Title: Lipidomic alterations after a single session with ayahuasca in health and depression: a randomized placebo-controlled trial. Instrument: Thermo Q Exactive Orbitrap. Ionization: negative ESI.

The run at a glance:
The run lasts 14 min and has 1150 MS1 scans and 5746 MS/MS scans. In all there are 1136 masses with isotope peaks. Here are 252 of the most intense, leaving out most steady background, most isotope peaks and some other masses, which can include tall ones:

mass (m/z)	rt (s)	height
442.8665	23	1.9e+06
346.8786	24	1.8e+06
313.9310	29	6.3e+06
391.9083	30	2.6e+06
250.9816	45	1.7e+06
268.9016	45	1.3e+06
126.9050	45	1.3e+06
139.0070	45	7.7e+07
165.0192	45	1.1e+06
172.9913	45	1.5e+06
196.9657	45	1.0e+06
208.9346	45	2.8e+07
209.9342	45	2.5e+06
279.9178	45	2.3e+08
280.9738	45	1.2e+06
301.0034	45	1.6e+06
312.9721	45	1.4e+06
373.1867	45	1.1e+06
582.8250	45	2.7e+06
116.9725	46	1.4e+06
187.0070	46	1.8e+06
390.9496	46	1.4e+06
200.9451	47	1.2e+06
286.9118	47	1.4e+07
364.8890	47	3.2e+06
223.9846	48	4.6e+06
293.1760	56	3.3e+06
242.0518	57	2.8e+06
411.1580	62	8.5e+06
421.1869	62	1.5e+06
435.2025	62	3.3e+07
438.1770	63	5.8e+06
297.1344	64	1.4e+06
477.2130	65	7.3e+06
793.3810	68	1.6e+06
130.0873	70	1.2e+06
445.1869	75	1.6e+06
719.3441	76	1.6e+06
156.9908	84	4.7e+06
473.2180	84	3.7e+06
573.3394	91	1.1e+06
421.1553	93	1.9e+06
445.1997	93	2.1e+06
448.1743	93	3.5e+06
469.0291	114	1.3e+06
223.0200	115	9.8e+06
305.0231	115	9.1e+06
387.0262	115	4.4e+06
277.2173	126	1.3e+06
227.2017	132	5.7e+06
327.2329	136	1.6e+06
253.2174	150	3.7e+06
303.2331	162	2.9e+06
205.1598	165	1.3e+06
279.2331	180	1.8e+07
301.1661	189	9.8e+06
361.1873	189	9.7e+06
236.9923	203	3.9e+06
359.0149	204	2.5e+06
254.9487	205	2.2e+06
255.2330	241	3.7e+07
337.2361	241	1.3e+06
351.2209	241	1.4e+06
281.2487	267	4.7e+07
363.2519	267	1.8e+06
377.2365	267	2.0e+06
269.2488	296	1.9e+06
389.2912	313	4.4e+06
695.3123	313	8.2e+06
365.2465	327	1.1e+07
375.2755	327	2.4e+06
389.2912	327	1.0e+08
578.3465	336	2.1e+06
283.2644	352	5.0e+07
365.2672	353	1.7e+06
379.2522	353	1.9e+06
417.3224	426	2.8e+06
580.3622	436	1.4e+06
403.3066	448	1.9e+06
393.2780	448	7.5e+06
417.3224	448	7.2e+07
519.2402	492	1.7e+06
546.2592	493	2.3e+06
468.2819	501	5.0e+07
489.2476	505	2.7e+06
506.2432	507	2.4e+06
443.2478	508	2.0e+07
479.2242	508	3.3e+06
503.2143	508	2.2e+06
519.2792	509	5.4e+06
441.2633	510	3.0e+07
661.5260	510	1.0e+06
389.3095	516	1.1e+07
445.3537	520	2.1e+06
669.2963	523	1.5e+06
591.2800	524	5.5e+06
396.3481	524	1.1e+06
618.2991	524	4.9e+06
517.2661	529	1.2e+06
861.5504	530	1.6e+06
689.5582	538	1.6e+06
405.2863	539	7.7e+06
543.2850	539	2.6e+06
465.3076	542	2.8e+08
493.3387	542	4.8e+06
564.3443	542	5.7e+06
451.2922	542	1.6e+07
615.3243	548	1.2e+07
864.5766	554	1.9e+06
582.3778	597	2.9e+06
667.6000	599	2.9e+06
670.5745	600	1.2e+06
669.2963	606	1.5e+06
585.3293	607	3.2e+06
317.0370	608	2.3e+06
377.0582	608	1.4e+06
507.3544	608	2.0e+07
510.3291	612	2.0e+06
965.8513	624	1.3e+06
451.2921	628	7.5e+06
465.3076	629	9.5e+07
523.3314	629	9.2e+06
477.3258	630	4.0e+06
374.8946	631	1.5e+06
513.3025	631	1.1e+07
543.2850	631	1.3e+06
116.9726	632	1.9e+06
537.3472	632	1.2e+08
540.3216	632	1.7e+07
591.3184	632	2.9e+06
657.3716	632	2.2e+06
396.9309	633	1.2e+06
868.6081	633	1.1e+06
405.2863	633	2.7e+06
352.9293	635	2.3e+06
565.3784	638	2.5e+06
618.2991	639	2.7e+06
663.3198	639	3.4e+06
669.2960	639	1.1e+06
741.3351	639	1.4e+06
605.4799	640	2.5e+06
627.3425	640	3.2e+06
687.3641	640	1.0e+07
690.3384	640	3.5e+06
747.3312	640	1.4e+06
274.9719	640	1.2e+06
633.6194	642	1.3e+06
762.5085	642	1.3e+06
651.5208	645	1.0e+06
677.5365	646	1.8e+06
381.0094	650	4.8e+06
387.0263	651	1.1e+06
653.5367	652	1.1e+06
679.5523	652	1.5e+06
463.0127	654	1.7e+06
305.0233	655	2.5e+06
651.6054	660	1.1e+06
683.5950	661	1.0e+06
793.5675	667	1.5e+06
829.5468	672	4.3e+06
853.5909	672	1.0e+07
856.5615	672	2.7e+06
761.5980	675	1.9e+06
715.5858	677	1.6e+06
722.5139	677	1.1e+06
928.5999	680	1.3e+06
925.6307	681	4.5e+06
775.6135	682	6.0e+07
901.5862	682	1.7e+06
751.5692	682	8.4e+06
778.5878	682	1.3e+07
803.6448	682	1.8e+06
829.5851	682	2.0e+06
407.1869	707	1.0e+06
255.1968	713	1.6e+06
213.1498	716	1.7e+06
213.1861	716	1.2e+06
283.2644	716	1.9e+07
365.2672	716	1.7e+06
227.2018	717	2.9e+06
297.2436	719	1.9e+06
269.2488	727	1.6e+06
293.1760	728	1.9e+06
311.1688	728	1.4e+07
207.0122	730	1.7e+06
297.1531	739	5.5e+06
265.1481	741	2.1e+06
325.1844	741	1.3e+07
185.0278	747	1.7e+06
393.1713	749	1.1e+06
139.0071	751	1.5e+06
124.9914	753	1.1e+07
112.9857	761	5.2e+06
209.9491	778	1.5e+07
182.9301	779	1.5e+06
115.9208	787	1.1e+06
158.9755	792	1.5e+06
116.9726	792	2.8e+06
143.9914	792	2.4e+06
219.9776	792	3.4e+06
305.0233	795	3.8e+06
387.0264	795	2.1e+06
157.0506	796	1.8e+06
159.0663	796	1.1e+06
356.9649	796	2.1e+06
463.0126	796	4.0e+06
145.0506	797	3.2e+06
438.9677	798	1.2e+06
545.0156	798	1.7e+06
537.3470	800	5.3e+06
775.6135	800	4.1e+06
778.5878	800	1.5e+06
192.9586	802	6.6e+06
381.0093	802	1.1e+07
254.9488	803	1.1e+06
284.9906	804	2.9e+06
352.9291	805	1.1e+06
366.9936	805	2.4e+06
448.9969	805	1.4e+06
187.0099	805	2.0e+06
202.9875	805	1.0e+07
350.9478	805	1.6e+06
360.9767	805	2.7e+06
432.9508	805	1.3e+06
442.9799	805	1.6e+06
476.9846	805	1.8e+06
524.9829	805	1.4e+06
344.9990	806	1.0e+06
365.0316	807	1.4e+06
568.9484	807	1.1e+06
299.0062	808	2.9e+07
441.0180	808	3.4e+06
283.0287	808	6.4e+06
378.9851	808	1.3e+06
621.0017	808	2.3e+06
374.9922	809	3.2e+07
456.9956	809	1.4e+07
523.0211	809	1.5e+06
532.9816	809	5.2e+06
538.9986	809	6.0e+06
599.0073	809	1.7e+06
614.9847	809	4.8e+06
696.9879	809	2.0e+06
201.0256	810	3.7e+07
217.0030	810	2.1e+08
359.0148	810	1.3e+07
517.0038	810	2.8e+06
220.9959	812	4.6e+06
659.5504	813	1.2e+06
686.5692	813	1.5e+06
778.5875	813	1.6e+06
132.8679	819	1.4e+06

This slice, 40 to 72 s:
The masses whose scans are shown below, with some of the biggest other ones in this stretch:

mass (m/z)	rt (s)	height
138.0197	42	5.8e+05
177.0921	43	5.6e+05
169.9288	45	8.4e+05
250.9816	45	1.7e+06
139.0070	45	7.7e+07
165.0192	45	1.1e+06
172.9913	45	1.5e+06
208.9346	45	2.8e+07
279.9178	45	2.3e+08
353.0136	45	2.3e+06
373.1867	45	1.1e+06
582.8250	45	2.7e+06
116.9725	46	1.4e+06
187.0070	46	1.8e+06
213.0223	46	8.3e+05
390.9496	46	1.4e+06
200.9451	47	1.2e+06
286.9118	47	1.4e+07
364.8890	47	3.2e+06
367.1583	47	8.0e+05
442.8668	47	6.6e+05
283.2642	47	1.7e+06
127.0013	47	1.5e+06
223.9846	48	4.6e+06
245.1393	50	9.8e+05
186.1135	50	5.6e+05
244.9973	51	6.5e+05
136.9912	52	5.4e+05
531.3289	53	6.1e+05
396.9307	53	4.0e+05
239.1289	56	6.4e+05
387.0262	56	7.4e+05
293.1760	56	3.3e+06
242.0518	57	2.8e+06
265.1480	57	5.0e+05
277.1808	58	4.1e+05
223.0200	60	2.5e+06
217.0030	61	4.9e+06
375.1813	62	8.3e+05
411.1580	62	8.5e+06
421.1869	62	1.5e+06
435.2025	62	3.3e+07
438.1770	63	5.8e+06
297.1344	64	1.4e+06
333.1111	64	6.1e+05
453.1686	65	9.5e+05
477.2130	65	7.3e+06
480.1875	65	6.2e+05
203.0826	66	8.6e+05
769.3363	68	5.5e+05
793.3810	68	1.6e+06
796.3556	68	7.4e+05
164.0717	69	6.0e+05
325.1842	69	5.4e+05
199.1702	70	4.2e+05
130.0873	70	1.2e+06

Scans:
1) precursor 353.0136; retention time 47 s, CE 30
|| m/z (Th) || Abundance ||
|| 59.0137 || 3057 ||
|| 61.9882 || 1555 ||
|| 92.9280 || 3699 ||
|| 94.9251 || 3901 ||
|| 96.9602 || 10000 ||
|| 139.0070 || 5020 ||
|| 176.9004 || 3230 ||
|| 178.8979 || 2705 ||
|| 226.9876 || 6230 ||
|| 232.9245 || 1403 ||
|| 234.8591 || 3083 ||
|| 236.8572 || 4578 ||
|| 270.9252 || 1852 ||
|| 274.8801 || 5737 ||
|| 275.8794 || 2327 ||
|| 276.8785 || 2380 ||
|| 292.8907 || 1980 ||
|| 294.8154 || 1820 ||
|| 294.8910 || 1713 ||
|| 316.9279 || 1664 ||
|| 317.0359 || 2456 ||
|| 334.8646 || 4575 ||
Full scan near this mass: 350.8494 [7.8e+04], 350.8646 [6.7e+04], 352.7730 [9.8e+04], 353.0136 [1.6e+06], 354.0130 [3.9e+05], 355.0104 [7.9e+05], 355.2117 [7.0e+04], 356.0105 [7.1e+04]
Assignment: Likely inorganic or metal-containing ion.

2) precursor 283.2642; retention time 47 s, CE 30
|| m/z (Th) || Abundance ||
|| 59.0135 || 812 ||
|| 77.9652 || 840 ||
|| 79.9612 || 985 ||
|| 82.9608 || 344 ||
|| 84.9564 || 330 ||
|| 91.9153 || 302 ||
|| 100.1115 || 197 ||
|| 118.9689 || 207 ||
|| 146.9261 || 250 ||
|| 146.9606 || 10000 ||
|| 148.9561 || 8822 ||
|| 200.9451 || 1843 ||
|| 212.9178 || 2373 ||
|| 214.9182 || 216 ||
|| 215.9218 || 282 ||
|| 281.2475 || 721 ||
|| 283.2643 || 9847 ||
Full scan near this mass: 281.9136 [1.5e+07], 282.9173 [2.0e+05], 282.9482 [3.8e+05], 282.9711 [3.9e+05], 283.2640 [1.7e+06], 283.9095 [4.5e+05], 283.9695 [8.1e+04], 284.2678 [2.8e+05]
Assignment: Likely inorganic or metal-containing ion.

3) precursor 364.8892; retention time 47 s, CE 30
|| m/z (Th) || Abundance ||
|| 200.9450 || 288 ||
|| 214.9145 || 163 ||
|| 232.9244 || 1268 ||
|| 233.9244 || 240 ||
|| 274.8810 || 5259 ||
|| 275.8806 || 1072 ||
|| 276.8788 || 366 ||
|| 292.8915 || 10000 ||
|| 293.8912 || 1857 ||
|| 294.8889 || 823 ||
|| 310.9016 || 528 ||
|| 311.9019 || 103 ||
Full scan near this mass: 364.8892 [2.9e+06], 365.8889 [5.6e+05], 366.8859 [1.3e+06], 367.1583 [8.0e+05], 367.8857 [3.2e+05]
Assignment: Likely inorganic or metal-containing ion.

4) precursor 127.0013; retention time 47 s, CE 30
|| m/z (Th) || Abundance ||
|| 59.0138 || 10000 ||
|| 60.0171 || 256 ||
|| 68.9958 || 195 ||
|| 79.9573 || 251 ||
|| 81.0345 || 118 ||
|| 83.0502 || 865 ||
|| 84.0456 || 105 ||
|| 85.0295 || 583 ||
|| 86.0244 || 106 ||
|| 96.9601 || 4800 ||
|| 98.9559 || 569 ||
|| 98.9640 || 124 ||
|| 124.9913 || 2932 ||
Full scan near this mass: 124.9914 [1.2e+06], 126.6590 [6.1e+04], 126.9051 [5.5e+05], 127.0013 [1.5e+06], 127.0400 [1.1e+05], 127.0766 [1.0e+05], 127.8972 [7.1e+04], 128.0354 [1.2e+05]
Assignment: Low-mass fragments fit 59.0138 C2H3O2-.

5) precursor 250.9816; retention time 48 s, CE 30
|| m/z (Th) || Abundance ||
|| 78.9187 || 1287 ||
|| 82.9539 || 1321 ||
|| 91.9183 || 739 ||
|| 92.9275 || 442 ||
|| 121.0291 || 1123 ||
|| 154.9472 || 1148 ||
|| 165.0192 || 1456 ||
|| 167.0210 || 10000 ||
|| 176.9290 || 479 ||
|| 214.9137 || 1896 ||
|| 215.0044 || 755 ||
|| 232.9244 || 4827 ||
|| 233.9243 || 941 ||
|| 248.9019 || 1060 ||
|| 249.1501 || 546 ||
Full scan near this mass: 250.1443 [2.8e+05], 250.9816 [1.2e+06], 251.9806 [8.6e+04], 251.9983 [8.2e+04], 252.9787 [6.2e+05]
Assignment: Likely inorganic or metal-containing ion.

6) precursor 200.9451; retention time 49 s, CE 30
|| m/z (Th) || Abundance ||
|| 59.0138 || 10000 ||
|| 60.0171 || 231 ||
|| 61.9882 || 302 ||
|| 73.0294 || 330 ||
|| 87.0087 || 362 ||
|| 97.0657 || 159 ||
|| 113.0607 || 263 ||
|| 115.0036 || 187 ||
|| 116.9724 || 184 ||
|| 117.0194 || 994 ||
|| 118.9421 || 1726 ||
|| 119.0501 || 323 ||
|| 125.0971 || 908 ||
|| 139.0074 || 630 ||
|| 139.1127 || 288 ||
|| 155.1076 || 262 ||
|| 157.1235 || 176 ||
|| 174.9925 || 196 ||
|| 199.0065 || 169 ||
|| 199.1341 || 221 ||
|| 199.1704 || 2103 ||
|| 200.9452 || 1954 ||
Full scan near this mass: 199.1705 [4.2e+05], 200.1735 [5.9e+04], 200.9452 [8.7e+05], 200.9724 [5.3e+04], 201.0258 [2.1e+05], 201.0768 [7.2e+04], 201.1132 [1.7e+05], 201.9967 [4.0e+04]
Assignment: Unassigned.

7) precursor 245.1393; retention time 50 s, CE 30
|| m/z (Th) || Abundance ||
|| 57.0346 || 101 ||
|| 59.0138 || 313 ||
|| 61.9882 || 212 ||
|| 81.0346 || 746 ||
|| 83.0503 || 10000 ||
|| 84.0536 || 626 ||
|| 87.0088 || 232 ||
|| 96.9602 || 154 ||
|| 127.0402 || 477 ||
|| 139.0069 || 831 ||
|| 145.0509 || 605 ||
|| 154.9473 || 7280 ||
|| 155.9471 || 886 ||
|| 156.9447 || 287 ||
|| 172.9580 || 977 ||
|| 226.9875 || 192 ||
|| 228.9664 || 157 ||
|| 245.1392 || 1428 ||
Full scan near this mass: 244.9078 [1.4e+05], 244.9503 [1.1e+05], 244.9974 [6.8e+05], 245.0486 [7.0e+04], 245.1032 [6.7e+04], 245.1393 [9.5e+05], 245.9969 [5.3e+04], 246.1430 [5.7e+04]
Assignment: Likely formula C12H22O5 ([M-H]-, ion C12H21O5-). The spectrum may be mixed.
Structure candidates for C12H22O5 [M-H]-, most likely first: 6-(3-hydroxyhexoxy)-6-oxohexanoic acid, CCCC(O)CCOC(=O)CCCCC(=O)O (4%) | 6-(4-hydroxyhexoxy)-6-oxohexanoic acid, CCC(O)CCCOC(=O)CCCCC(=O)O (4%) | 6-(5-hydroxyhexoxy)-6-oxohexanoic acid, CC(O)CCCCOC(=O)CCCCC(=O)O (4%) | not listed (88%)
Peak assignments: 81.0346 C5H5O- | 83.0503 C5H7O- | 127.0402 C6H7O3- | 145.0509 C6H9O4- | 245.1392 precursor

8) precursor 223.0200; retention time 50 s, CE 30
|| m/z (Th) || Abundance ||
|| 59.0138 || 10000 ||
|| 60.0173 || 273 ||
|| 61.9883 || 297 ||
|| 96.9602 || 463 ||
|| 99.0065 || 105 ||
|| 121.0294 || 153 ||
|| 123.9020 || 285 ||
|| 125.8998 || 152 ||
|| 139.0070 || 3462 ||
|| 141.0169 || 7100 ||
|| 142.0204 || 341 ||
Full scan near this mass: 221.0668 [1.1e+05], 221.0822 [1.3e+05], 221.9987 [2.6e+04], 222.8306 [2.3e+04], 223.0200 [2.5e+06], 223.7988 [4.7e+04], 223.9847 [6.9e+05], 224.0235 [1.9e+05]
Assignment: Reads as salt cluster ion (C6H9O6Na2-).

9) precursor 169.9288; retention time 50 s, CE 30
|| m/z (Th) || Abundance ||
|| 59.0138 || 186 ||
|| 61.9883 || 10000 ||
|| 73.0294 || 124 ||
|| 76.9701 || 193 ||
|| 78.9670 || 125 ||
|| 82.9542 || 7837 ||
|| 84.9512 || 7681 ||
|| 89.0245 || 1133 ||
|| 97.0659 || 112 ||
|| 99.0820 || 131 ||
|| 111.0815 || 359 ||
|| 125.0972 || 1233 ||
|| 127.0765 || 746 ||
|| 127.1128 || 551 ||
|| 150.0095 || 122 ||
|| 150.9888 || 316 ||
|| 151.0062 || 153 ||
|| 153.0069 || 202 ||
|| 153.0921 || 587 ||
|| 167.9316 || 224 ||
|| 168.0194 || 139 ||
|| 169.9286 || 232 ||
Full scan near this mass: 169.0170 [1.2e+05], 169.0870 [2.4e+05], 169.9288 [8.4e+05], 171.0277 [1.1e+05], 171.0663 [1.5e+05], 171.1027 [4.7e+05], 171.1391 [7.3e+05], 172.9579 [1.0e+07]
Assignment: No confident match or formula.

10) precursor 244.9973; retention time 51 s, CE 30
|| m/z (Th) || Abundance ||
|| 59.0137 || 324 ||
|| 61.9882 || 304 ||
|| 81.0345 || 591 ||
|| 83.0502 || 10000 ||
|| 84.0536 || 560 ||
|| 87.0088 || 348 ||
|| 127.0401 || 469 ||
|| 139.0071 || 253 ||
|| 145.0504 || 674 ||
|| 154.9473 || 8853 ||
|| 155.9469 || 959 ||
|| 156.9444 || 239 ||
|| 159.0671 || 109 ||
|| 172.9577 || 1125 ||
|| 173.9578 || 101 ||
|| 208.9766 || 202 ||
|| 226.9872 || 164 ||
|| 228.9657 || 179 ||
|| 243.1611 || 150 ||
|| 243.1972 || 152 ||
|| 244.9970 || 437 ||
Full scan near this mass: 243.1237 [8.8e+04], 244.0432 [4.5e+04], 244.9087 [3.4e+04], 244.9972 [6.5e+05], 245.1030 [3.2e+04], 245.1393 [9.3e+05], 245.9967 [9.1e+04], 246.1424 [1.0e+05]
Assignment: Likely inorganic or metal-containing ion. A better scan would help confirm this. The spectrum may be mixed.

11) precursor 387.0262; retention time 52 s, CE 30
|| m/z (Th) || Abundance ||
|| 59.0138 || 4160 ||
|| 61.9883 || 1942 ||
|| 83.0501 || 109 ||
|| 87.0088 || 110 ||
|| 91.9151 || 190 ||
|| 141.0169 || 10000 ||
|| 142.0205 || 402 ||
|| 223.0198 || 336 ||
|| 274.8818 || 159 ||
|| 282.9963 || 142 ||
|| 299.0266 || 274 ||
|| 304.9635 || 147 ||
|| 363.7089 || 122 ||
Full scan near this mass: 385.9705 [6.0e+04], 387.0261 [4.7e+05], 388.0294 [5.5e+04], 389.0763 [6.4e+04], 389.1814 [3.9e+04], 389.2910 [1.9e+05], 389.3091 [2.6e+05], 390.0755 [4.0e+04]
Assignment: Reads as salt cluster ion (C10H15O10Na4-).

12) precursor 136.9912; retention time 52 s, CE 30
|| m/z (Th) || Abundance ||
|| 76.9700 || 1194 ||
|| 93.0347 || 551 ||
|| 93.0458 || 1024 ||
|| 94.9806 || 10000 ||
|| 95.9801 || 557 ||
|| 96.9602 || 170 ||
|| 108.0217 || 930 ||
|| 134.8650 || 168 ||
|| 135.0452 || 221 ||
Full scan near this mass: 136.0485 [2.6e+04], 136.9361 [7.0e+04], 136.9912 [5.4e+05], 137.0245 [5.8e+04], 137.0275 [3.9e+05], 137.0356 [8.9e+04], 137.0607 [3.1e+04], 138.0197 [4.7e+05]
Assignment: Likely inorganic or metal-containing ion. The spectrum may be mixed.

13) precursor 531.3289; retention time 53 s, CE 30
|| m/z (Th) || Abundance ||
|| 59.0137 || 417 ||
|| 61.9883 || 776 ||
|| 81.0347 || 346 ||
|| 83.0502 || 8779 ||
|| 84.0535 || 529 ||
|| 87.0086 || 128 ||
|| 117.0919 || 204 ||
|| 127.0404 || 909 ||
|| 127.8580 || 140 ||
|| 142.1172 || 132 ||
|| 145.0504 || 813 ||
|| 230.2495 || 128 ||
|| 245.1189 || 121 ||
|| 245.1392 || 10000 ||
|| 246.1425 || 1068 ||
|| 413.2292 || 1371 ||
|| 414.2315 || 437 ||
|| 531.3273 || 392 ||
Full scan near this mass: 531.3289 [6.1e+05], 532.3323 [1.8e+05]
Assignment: Candidate ion formulas, none certain: C26H47N2O9- 0.87. Assuming C26H47N2O9-: assigned product ions: 413.2292 C20H33N2O7-, 245.1392 C12H21O5-, 145.0504 C6H9O4-, 127.0404 C6H7O3-, 83.0502 C5H7O-, 59.0137 C2H3O2-.

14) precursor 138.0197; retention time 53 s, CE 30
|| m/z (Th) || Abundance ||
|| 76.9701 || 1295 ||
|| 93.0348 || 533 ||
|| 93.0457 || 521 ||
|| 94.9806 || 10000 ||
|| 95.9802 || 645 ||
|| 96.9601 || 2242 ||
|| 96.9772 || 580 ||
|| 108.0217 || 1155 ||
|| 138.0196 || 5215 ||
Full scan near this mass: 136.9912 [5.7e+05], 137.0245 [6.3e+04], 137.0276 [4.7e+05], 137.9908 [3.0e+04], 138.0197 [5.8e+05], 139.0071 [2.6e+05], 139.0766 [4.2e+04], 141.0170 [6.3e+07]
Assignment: Composition C6H4NO3-; not identified further. Much of the strong signal is not assigned to this ion.

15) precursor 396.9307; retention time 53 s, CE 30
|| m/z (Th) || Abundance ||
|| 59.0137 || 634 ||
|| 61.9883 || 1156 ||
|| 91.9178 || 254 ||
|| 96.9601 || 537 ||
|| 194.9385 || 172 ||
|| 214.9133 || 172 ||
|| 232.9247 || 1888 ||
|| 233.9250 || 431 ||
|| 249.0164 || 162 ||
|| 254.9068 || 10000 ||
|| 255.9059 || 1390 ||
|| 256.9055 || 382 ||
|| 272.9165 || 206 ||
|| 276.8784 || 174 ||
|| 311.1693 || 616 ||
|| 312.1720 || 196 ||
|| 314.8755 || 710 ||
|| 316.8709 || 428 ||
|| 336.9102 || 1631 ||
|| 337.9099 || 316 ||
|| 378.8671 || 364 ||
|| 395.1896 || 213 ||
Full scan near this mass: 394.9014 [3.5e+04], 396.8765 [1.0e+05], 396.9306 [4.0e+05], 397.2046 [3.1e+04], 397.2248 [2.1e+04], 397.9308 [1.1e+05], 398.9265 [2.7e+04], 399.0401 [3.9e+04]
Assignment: Likely inorganic or metal-containing ion.

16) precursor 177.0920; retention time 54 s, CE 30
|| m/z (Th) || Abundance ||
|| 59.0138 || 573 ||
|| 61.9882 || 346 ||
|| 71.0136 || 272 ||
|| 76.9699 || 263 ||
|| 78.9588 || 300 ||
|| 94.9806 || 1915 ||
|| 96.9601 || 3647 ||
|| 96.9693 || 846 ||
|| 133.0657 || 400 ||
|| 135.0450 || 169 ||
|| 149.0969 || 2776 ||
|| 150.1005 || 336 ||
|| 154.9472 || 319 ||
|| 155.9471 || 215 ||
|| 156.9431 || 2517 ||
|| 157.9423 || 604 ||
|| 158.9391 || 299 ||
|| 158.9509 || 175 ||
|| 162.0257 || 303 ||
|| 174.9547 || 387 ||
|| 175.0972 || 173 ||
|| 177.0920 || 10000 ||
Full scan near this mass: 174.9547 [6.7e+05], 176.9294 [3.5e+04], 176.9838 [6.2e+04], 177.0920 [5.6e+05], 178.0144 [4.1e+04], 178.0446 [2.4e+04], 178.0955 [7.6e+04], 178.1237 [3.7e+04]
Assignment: Likely formula C11H14O2 ([M-H]-, ion C11H13O2-).

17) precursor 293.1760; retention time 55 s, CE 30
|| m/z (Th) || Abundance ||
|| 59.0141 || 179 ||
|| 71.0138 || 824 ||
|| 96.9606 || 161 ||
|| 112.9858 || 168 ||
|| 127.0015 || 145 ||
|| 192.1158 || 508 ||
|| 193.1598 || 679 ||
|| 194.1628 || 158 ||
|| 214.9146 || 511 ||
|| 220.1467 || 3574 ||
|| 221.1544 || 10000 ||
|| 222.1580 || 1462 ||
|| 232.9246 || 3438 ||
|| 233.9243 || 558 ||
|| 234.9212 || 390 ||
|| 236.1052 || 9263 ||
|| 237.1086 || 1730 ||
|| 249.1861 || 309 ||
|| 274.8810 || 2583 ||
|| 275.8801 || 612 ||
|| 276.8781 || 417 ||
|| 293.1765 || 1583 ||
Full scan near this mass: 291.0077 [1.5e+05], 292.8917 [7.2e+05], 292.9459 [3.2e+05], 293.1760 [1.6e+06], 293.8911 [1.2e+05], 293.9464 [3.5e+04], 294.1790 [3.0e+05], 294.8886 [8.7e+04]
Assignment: Candidate ion formulas, none certain: C17H25O4- 0.82. Assuming C17H25O4-: peaks explained: 221.1544 C14H21O2-, 193.1598 C13H21O-, 71.0138 C3H3O2-. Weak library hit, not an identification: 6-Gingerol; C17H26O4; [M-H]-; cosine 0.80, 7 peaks.

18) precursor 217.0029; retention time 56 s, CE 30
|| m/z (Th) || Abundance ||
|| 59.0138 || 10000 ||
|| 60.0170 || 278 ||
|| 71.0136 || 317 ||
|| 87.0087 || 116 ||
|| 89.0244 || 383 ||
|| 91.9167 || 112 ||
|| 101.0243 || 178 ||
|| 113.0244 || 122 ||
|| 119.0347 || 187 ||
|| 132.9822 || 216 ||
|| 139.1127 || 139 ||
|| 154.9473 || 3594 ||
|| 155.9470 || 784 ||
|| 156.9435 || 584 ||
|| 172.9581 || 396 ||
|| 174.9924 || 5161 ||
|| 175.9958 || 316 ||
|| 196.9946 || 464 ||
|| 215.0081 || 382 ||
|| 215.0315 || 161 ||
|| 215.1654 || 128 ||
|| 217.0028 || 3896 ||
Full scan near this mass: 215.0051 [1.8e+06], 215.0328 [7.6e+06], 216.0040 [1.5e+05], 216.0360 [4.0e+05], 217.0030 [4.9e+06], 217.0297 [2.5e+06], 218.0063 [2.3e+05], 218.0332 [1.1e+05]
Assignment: Mass differences fit C2H2O to 174.9924. Low-mass fragments fit 59.0138 C2H3O2-.

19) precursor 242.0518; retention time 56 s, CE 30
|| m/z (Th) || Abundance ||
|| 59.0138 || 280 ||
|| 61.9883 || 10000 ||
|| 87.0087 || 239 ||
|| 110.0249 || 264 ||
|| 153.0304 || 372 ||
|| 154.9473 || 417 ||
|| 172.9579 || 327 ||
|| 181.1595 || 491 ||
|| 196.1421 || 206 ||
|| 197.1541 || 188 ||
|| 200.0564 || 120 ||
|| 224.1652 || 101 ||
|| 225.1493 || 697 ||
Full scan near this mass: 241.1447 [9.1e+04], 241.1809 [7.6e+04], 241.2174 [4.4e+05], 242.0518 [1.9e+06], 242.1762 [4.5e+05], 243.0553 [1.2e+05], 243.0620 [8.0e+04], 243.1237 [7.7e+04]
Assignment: Best ion formula, uncertain: C6H12NO9-. The call may need more than this one scan.

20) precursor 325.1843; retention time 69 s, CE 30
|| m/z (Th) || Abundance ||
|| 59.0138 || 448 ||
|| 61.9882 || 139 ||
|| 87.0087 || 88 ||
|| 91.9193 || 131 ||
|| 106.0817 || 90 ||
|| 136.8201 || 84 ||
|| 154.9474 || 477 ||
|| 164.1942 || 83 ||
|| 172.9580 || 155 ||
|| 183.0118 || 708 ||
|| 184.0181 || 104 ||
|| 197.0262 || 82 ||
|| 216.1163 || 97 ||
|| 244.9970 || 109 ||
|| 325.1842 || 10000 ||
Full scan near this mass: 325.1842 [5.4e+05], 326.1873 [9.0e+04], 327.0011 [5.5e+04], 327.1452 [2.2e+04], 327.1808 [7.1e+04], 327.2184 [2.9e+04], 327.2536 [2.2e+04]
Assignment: Best ion formula, uncertain: C18H29O3S-.

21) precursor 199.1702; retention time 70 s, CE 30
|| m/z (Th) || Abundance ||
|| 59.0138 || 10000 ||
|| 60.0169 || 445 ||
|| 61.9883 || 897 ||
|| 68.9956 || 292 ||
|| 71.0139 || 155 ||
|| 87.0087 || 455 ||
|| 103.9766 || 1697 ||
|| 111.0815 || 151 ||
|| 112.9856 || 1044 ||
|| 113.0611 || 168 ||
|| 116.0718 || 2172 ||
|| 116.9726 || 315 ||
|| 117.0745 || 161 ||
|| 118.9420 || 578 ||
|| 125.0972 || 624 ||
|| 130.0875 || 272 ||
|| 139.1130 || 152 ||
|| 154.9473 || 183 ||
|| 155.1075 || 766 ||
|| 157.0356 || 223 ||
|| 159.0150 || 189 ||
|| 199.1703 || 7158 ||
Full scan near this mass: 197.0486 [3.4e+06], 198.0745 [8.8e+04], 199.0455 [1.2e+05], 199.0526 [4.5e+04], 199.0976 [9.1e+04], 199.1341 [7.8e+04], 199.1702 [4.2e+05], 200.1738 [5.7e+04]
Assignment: Likely formula C12H24O2 ([M-H]-, ion C12H23O2-).
Structure candidates for C12H24O2 [M-H]-, most likely first: Methyl undecanoate, CCCCCCCCCCC(=O)OC (15%) | Ethyl decanoate, CCCCCCCCCC(=O)OCC (7%) | Decyl acetate, CCCCCCCCCCOC(C)=O (7%) | Hexyl hexanoate, CCCCCCOC(=O)CCCCC (5%) | Octyl isobutyrate, CCCCCCCCOC(=O)C(C)C (5%) | not listed (61%)
Peak assignments: 59.0138 C2H3O2- | 125.0972 C8H13O- loss of C4H10O | 155.1075 C9H15O2- loss of C3H8 | 199.1703 precursor

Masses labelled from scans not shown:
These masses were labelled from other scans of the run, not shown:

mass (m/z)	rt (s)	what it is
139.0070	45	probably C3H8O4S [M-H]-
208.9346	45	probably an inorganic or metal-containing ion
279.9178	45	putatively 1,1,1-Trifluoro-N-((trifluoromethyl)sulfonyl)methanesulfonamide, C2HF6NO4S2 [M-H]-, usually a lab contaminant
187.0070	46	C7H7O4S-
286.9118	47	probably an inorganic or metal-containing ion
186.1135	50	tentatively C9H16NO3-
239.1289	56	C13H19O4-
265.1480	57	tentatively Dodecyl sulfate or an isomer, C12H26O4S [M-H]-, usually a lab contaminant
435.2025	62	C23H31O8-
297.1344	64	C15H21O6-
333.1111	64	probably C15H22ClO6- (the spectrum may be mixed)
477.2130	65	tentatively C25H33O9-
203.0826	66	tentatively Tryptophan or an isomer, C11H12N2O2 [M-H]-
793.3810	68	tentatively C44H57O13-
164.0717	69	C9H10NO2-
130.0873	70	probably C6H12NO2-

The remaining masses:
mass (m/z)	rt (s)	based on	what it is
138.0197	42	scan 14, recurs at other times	probably C6H4NO3- (the spectrum may be mixed) (perhaps background, or a peak's tail)
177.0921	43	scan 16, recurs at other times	probably C11H14O2 [M-H]- (perhaps background, or a peak's tail)
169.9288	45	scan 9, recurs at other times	unknown (perhaps background, or a peak's tail)
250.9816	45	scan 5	probably an inorganic or metal-containing ion
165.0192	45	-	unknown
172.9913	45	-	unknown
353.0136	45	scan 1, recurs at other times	probably an inorganic or metal-containing ion (perhaps background, or a peak's tail)
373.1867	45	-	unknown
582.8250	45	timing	probably [2M+Na-2H]- of the molecule that gives 279.9178 (C2HF6NO4S2), usually a lab contaminant
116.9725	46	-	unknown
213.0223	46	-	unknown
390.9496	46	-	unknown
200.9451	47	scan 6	unknown
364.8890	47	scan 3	probably an inorganic or metal-containing ion
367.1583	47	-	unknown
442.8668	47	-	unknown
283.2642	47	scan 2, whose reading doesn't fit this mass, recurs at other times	unknown (perhaps background, or a peak's tail)
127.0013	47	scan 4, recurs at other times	unknown (perhaps background, or a peak's tail)
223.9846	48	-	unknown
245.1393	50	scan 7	probably C12H22O5 [M-H]- (the spectrum may be mixed)
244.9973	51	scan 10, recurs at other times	probably an inorganic or metal-containing ion (perhaps background, or a peak's tail)
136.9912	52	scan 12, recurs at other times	probably an inorganic or metal-containing ion (perhaps background, or a peak's tail)
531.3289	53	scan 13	unknown
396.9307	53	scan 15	probably an inorganic or metal-containing ion
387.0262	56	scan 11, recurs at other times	probably a salt cluster ion (perhaps background, or a peak's tail)
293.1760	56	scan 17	unknown
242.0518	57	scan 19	tentatively C6H12NO9-
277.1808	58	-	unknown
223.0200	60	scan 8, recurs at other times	probably a salt cluster ion (perhaps background, or a peak's tail)
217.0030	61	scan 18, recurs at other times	unknown (perhaps background, or a peak's tail)
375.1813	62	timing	probably [M-H]- of the molecule that gives 435.2025 (C21H28O6)
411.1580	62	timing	probably [M+Cl]- of the molecule that gives 435.2025 (C21H28O6)
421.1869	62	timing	probably [M+HCOO]- of the molecule that gives 435.2025 (C21H28O6)
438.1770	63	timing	probably [M+NO3]- of the molecule that gives 435.2025 (C21H28O6)
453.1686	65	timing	probably [M+Cl]- of the molecule that gives 477.2130 (tentatively C23H30O7)
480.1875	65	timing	probably [M+NO3]- of the molecule that gives 477.2130 (tentatively C23H30O7)
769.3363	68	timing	probably [M+Cl]- of the molecule that gives 793.3810 (tentatively C42H54O11)
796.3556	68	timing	probably [M+NO3]- of the molecule that gives 793.3810 (tentatively C42H54O11)
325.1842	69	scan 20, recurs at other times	tentatively C18H29O3S- (perhaps background, or a peak's tail)
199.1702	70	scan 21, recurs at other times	probably C12H24O2 [M-H]- (perhaps background, or a peak's tail)

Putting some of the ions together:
- At 45 s, 2 masses probably come from one molecule, putatively 1,1,1-Trifluoro-N-((trifluoromethyl)sulfonyl)methanesulfonamide (C2HF6NO4S2), usually a lab contaminant: 279.9178 [M-H]- and 582.8250 [2M+Na-2H]-.
- At 62 s, 5 masses probably come from one molecule, C21H28O6: 435.2025 [M+CH3COO]-, 375.1813 [M-H]-, 421.1869 [M+HCOO]-, 411.1580 [M+Cl]- and 438.1770 [M+NO3]-.
- At 65 s, 3 masses probably come from one molecule, C23H30O7: 477.2130 [M+CH3COO]-, 453.1686 [M+Cl]- and 480.1875 [M+NO3]-.
- At 68 s, 3 masses probably come from one molecule, C42H54O11: 793.3810 [M+CH3COO]-, 769.3363 [M+Cl]- and 796.3556 [M+NO3]-.